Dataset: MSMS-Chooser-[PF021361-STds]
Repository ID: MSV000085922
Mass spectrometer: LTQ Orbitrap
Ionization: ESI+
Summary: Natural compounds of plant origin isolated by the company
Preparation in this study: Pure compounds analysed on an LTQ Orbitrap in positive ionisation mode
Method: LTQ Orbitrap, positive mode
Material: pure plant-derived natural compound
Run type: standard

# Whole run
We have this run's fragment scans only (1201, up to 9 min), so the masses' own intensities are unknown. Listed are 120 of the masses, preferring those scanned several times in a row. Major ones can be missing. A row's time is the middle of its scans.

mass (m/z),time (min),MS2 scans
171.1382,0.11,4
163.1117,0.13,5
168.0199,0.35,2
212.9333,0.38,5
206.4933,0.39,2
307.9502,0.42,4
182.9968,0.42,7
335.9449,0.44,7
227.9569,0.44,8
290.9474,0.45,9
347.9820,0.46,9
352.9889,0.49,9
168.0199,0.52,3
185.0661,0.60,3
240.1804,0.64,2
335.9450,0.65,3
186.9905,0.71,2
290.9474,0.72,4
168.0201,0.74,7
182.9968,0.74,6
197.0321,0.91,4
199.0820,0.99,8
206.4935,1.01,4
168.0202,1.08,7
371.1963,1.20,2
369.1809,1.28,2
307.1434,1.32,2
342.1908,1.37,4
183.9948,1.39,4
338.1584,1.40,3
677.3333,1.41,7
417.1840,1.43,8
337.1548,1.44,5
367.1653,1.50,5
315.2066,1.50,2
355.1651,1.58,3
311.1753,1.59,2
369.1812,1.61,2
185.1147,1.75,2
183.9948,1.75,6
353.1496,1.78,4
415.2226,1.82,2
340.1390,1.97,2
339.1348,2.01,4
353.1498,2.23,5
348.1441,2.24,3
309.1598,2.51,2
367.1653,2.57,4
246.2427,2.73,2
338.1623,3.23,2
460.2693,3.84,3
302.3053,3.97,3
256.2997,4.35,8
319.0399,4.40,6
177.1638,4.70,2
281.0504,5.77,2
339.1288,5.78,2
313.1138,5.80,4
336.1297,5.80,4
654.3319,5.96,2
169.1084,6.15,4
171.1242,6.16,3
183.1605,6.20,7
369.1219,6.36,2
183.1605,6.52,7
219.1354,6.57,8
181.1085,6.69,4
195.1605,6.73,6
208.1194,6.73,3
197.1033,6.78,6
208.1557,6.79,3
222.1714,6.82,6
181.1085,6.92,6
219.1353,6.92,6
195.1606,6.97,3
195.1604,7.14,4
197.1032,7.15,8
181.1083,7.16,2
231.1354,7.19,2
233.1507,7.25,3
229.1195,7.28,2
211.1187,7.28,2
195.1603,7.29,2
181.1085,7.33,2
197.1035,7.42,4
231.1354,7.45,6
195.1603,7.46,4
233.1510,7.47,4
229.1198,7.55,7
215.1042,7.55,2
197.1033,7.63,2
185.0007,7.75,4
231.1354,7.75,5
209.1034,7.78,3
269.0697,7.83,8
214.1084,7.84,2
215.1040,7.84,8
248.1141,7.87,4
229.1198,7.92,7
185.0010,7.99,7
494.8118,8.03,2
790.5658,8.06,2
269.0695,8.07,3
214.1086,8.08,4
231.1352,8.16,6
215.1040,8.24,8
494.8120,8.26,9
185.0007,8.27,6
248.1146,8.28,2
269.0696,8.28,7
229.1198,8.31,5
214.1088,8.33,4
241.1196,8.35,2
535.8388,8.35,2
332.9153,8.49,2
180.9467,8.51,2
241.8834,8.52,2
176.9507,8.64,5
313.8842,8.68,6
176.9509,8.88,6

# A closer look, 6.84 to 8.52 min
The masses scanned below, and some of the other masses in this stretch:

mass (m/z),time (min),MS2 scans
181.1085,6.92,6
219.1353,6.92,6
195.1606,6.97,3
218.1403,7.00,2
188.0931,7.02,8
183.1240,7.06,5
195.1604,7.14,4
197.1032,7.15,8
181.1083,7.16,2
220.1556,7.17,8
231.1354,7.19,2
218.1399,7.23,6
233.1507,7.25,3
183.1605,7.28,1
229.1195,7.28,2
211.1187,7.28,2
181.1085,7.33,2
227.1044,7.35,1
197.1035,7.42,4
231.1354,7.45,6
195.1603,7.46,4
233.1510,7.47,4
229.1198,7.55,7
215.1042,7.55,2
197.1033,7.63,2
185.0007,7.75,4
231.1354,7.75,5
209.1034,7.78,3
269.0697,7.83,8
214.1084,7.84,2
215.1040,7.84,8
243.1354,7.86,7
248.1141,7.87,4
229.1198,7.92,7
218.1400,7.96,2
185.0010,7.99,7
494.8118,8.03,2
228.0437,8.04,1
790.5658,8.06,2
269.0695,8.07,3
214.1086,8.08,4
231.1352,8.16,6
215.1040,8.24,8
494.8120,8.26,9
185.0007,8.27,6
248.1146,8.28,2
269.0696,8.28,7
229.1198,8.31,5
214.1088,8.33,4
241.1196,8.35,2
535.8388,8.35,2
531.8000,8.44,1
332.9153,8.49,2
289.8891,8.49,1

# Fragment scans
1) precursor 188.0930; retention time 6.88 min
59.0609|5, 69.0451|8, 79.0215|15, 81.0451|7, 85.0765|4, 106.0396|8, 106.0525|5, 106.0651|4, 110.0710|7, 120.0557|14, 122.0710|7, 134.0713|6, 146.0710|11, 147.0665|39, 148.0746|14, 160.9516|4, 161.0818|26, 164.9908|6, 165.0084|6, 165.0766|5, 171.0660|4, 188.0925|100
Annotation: Composition C9H10N5+; not identified further. A better scan would help confirm this. (p = 0.95).
Assigned peaks: 69.0451 = C3H5N2+; 81.0451 = C4H5N2+; 106.0396 = C5H4N3+; 106.0651 = C7H8N+; 110.0710 = C5H8N3+; 120.0557 = C6H6N3+; 122.0710 = C6H8N3+; 134.0713 = C7H8N3+; 146.0710 = C8H8N3+; 147.0665 = C7H7N4+; 161.0818 = C8H9N4+; 171.0660 = C9H7N4+; 188.0925 = C9H10N5+ (precursor)

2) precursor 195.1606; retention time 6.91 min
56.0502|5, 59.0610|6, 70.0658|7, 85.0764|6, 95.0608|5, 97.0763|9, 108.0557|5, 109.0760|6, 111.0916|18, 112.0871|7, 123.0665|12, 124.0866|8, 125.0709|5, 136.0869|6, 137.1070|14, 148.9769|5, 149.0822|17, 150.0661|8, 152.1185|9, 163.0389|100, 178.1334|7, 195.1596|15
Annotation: Ion formula probably C10H19N4+. Some main peaks are unassigned, so the spectrum may be mixed.

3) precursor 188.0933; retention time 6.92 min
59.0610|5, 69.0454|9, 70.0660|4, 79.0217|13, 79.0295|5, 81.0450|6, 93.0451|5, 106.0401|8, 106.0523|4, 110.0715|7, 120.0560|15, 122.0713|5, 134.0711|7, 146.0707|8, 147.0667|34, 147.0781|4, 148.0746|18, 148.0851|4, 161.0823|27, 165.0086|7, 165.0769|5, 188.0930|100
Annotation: Composition C9H10N5+; not identified further. (p = 0.98).
Assigned peaks: 69.0454 = C3H5N2+; 79.0295 = C4H3N2+; 81.0450 = C4H5N2+; 93.0451 = C5H5N2+; 106.0401 = C5H4N3+; 110.0715 = C5H8N3+; 120.0560 = C6H6N3+; 122.0713 = C6H8N3+; 134.0711 = C7H8N3+; 146.0707 = C8H8N3+; 147.0667 = C7H7N4+; 161.0823 = C8H9N4+; 188.0930 = C9H10N5+ (precursor)

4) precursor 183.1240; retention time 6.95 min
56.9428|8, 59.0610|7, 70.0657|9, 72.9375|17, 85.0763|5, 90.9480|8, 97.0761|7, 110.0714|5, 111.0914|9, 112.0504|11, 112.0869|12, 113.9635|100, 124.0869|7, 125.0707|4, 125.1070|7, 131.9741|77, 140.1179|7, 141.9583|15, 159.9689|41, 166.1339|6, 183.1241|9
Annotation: Likely formula C8H14N4O ([M+H]+, ion C8H15N4O+). Some main peaks are unassigned, so the spectrum may be mixed.

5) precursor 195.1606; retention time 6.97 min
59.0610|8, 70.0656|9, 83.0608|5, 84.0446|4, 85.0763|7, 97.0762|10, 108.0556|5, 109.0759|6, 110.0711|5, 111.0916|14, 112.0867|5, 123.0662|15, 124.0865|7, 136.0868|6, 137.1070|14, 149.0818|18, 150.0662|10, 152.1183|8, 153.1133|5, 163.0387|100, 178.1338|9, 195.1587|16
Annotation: Ion formula probably C10H19N4+. Some main peaks are unassigned, so the spectrum may be mixed.

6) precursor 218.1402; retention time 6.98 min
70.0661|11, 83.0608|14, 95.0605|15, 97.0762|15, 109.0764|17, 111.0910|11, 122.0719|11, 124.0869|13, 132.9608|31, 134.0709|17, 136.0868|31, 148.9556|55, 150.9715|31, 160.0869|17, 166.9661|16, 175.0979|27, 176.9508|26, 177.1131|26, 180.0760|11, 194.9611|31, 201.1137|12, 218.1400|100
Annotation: Ion formula probably C11H16N5+. A better scan would help confirm this. (p = 0.87).
Assigned peaks: 70.0661 = C4H8N+; 83.0608 = C4H7N2+; 95.0605 = C5H7N2+; 97.0762 = C5H9N2+; 109.0764 = C6H9N2+; 111.0910 = C6H11N2+; 122.0719 = C6H8N3+; 124.0869 = C6H10N3+; 134.0709 = C7H8N3+; 136.0868 = C7H10N3+; 160.0869 = C9H10N3+; 175.0979 = C9H11N4+; 201.1137 = C11H13N4+; 218.1400 = C11H16N5+ (precursor)

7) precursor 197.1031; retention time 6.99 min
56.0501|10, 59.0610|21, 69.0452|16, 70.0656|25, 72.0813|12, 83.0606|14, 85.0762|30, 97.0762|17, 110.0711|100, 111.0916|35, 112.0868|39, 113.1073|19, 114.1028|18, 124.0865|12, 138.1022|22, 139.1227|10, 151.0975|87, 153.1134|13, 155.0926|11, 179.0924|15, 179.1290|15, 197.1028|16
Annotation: Ion formula probably C8H13N4O2+. (p = 0.88).
Assigned peaks: 56.0501 = C3H6N+; 59.0610 = C2H7N2+; 69.0452 = C3H5N2+; 70.0656 = C4H8N+; 72.0813 = C4H10N+; 83.0606 = C4H7N2+; 85.0762 = C4H9N2+; 97.0762 = C5H9N2+; 110.0711 = C5H8N3+; 111.0916 = C6H11N2+; 112.0868 = C5H10N3+; 113.1073 = C6H13N2+; 114.1028 = C5H12N3+; 124.0865 = C6H10N3+; 138.1022 = C7H12N3+; 151.0975 = C7H11N4+; 153.1134 = C7H13N4+; 155.0926 = C6H11N4O+; 179.0924 = C8H11N4O+; 197.1028 = C8H13N4O2+ (precursor)

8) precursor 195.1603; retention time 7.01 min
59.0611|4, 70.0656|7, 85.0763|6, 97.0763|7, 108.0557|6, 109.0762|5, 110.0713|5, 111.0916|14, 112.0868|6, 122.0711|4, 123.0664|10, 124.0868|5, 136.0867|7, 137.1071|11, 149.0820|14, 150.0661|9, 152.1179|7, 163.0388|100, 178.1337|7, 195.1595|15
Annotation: Ion formula probably C10H19N4+. Some main peaks are unassigned, so the spectrum may be mixed.

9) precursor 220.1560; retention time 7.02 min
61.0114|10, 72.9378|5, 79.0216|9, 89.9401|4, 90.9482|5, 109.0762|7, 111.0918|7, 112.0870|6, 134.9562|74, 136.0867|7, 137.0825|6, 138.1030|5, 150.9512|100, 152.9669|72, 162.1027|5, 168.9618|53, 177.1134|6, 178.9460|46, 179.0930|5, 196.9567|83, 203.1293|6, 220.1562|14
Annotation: Low-mass fragments fit 111.0918 C6H11N2+, 109.0762 C6H9N2+. Formula: undetermined. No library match.

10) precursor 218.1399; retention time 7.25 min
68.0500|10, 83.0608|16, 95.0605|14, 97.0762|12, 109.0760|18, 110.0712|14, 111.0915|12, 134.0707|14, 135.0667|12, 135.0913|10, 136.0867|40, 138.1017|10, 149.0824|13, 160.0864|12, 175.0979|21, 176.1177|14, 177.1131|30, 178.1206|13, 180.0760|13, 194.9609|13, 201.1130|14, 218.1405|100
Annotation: Composition C11H16N5+; not identified further. A better scan would help confirm this. (p = 0.96).
Assigned peaks: 68.0500 = C4H6N+; 83.0608 = C4H7N2+; 95.0605 = C5H7N2+; 97.0762 = C5H9N2+; 109.0760 = C6H9N2+; 110.0712 = C5H8N3+; 111.0915 = C6H11N2+; 134.0707 = C7H8N3+; 135.0667 = C6H7N4+; 135.0913 = C8H11N2+; 136.0867 = C7H10N3+; 138.1017 = C7H12N3+; 149.0824 = C7H9N4+; 160.0864 = C9H10N3+; 175.0979 = C9H11N4+; 176.1177 = C10H14N3+; 201.1130 = C11H13N4+; 218.1405 = C11H16N5+ (precursor)

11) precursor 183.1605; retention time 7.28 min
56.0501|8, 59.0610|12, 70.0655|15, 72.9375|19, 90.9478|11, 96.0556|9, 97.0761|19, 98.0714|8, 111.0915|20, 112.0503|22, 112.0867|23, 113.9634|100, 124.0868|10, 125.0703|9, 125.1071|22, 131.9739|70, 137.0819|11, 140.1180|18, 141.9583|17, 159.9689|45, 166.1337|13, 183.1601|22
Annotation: Likely formula C9H18N4 ([M+H]+, ion C9H19N4+). Some main peaks are unassigned, so the spectrum may be mixed.

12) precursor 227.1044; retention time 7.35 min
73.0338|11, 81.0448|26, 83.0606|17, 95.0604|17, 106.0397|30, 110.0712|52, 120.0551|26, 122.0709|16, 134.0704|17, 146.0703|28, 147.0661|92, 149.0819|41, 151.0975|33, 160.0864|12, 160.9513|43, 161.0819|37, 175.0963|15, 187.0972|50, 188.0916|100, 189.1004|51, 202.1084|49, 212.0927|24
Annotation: Mass differences fit C5H8O4 to 95.0604, C6H10O4 to 81.0448. Low-mass fragments fit 95.0604 C5H7N2+, 83.0606 C4H7N2+, 81.0448 C4H5N2+. Ranked ion formulas (unconfirmed): C11H11N6+, score 0.42. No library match.

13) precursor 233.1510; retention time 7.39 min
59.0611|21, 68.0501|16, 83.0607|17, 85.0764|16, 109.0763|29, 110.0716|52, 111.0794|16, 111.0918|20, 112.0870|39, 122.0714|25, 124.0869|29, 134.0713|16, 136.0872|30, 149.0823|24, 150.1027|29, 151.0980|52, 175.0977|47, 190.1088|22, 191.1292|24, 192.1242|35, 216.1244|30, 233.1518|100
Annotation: Ion formula probably C11H17N6+. This ion alone may not settle the call. (p = 0.88).
Assigned peaks: 59.0611 = C2H7N2+; 68.0501 = C4H6N+; 83.0607 = C4H7N2+; 85.0764 = C4H9N2+; 109.0763 = C6H9N2+; 110.0716 = C5H8N3+; 111.0918 = C6H11N2+; 112.0870 = C5H10N3+; 122.0714 = C6H8N3+; 124.0869 = C6H10N3+; 134.0713 = C7H8N3+; 136.0872 = C7H10N3+; 149.0823 = C7H9N4+; 150.1027 = C8H12N3+; 151.0980 = C7H11N4+; 175.0977 = C9H11N4+; 190.1088 = C9H12N5+; 191.1292 = C10H15N4+; 192.1242 = C9H14N5+; 216.1244 = C11H14N5+; 233.1518 = C11H17N6+ (precursor)

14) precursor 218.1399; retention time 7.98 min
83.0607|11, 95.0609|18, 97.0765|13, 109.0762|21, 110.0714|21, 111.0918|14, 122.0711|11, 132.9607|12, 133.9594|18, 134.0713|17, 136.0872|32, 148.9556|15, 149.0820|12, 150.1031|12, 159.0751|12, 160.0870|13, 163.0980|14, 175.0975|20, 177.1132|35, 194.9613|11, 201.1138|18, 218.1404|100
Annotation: Ion formula probably C11H16N5+. (p = 0.78).
Assigned peaks: 83.0607 = C4H7N2+; 95.0609 = C5H7N2+; 97.0765 = C5H9N2+; 109.0762 = C6H9N2+; 110.0714 = C5H8N3+; 111.0918 = C6H11N2+; 122.0711 = C6H8N3+; 134.0713 = C7H8N3+; 136.0872 = C7H10N3+; 149.0820 = C7H9N4+; 150.1031 = C8H12N3+; 160.0870 = C9H10N3+; 163.0980 = C8H11N4+; 175.0975 = C9H11N4+; 201.1138 = C11H13N4+; 218.1404 = C11H16N5+ (precursor)

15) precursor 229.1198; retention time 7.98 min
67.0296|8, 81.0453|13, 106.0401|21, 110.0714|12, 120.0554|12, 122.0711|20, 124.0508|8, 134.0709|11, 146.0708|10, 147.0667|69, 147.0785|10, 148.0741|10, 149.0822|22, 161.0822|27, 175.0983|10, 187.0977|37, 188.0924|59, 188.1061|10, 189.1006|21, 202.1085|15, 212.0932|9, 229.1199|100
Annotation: Ion formula probably C11H13N6+. (p = 0.57).
Assigned peaks: 67.0296 = C3H3N2+; 81.0453 = C4H5N2+; 106.0401 = C5H4N3+; 110.0714 = C5H8N3+; 120.0554 = C6H6N3+; 122.0711 = C6H8N3+; 134.0709 = C7H8N3+; 146.0708 = C8H8N3+; 147.0667 = C7H7N4+; 149.0822 = C7H9N4+; 161.0822 = C8H9N4+; 175.0983 = C9H11N4+; 187.0977 = C10H11N4+; 188.0924 = C9H10N5+; 202.1085 = C10H12N5+; 212.0932 = C11H10N5+; 229.1199 = C11H13N6+ (precursor)

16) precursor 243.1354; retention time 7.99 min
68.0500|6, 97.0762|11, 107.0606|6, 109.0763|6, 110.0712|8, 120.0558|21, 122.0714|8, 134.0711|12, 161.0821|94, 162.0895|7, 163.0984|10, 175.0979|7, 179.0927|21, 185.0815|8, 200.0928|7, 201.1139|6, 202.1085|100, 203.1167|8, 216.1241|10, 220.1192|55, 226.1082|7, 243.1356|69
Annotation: Mass differences fit HCN to 216.1241, C6H10O4 to 97.0762. Low-mass fragments fit 109.0763 C6H9N2+, 97.0762 C5H9N2+, 68.0500 C4H6N+. Formula: undetermined. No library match.

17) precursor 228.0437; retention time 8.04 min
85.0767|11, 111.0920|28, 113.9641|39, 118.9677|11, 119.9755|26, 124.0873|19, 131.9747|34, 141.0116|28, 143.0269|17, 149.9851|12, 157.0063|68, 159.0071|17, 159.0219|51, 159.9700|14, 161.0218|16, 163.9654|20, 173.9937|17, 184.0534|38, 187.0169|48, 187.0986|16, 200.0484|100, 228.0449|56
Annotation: Probably not a sample metabolite as such: iron adduct ion, FeC7H17O3Na+. (p = 0.82)

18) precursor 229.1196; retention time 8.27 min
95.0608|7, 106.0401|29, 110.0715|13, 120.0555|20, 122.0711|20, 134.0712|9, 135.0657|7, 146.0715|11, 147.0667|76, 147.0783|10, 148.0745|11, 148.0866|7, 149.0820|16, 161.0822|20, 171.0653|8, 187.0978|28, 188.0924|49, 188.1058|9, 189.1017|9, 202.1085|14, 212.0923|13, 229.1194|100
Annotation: Ion formula probably C11H13N6+. (p = 0.57).
Assigned peaks: 95.0608 = C5H7N2+; 106.0401 = C5H4N3+; 110.0715 = C5H8N3+; 120.0555 = C6H6N3+; 122.0711 = C6H8N3+; 134.0712 = C7H8N3+; 135.0657 = C6H7N4+; 146.0715 = C8H8N3+; 147.0667 = C7H7N4+; 148.0866 = C8H10N3+; 149.0820 = C7H9N4+; 161.0822 = C8H9N4+; 171.0653 = C9H7N4+; 187.0978 = C10H11N4+; 188.0924 = C9H10N5+; 202.1085 = C10H12N5+; 212.0923 = C11H10N5+; 229.1194 = C11H13N6+ (precursor)

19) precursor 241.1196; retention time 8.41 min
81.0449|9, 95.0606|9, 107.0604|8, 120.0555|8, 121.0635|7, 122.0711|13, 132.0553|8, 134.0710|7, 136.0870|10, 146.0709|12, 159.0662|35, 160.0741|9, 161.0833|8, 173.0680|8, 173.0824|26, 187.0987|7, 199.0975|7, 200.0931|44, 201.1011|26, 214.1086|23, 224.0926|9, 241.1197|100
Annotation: Mass differences fit NH3 to 224.0926, HCN to 214.1086, C6H10O4 to 95.0606. Ranked ion formulas (unconfirmed): C11H17N2O4+, score 0.77; C12H13N6+, score 0.22. Top candidate: [M+H]+ of C11H16N2O4. If C11H17N2O4+: fragment formulas: 224.0926 C11H14NO4+, 214.1086 C10H16NO4+, 200.0931 C9H14NO4+, 199.0975 C10H15O4+, 173.0824 C8H13O4+, 159.0662 C7H11O4+, 121.0635 C8H9O+, 107.0604 C6H7N2+, 95.0606 C5H7N2+, 81.0449 C4H5N2+. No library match.

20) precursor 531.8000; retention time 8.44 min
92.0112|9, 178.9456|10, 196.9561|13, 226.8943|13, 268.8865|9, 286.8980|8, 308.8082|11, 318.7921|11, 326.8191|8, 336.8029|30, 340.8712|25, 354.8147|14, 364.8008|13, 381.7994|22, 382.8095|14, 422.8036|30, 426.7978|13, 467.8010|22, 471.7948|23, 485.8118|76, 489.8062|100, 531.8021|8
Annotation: Reads as inorganic or metal-containing ion. (p = 0.80)

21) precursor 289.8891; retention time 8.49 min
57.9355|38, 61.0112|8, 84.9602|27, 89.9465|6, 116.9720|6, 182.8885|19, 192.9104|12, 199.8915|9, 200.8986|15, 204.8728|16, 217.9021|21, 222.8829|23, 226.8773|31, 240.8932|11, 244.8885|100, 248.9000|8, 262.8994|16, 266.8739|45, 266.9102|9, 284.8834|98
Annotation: Reads as inorganic or metal-containing ion. (p = 0.80)

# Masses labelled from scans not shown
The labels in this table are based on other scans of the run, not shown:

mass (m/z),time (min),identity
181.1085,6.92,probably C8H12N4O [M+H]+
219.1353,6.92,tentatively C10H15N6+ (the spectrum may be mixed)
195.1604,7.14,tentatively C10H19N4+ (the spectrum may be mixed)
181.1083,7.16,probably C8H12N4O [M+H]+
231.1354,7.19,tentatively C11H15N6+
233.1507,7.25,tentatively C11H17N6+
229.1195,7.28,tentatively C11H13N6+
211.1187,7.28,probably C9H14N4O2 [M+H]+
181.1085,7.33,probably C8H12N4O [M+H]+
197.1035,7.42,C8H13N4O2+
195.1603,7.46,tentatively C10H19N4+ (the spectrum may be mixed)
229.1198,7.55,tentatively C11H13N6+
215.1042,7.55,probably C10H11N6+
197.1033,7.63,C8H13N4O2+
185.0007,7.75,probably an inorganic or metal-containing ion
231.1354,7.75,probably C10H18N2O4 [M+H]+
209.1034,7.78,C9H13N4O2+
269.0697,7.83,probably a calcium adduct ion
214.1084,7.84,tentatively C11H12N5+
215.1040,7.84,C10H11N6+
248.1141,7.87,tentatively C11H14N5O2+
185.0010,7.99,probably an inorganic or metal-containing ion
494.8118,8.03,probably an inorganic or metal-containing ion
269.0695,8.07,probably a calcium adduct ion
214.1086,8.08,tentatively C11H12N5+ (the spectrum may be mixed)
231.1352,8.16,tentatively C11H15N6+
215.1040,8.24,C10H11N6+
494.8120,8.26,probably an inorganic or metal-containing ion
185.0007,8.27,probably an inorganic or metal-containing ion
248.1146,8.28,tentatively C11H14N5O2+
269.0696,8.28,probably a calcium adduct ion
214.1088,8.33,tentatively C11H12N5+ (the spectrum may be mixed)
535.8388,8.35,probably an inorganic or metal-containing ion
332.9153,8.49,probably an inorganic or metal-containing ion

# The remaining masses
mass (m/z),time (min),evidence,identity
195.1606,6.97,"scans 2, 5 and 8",tentatively C10H19N4+ (the spectrum may be mixed)
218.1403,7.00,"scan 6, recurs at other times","tentatively C11H16N5+ (perhaps background, or a peak's tail)"
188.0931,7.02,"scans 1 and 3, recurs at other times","probably C9H10N5+ (perhaps background, or a peak's tail)"
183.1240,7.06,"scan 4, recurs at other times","probably C8H14N4O [M+H]+ (the spectrum may be mixed) (perhaps background, or a peak's tail)"
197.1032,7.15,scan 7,tentatively C8H13N4O2+
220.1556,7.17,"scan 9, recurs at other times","unassigned (perhaps background, or a peak's tail)"
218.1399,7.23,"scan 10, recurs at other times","probably C11H16N5+ (perhaps background, or a peak's tail)"
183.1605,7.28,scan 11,probably C9H18N4 [M+H]+ (the spectrum may be mixed)
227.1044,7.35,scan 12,unassigned
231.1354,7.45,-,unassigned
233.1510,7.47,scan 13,tentatively C11H17N6+
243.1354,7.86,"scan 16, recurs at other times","unassigned (perhaps background, or a peak's tail)"
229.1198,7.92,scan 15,tentatively C11H13N6+
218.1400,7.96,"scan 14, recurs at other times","tentatively C11H16N5+ (perhaps background, or a peak's tail)"
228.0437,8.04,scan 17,probably an iron adduct ion
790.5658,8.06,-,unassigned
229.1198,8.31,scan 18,tentatively C11H13N6+
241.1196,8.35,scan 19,unassigned
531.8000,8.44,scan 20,probably an inorganic or metal-containing ion
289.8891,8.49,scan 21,probably an inorganic or metal-containing ion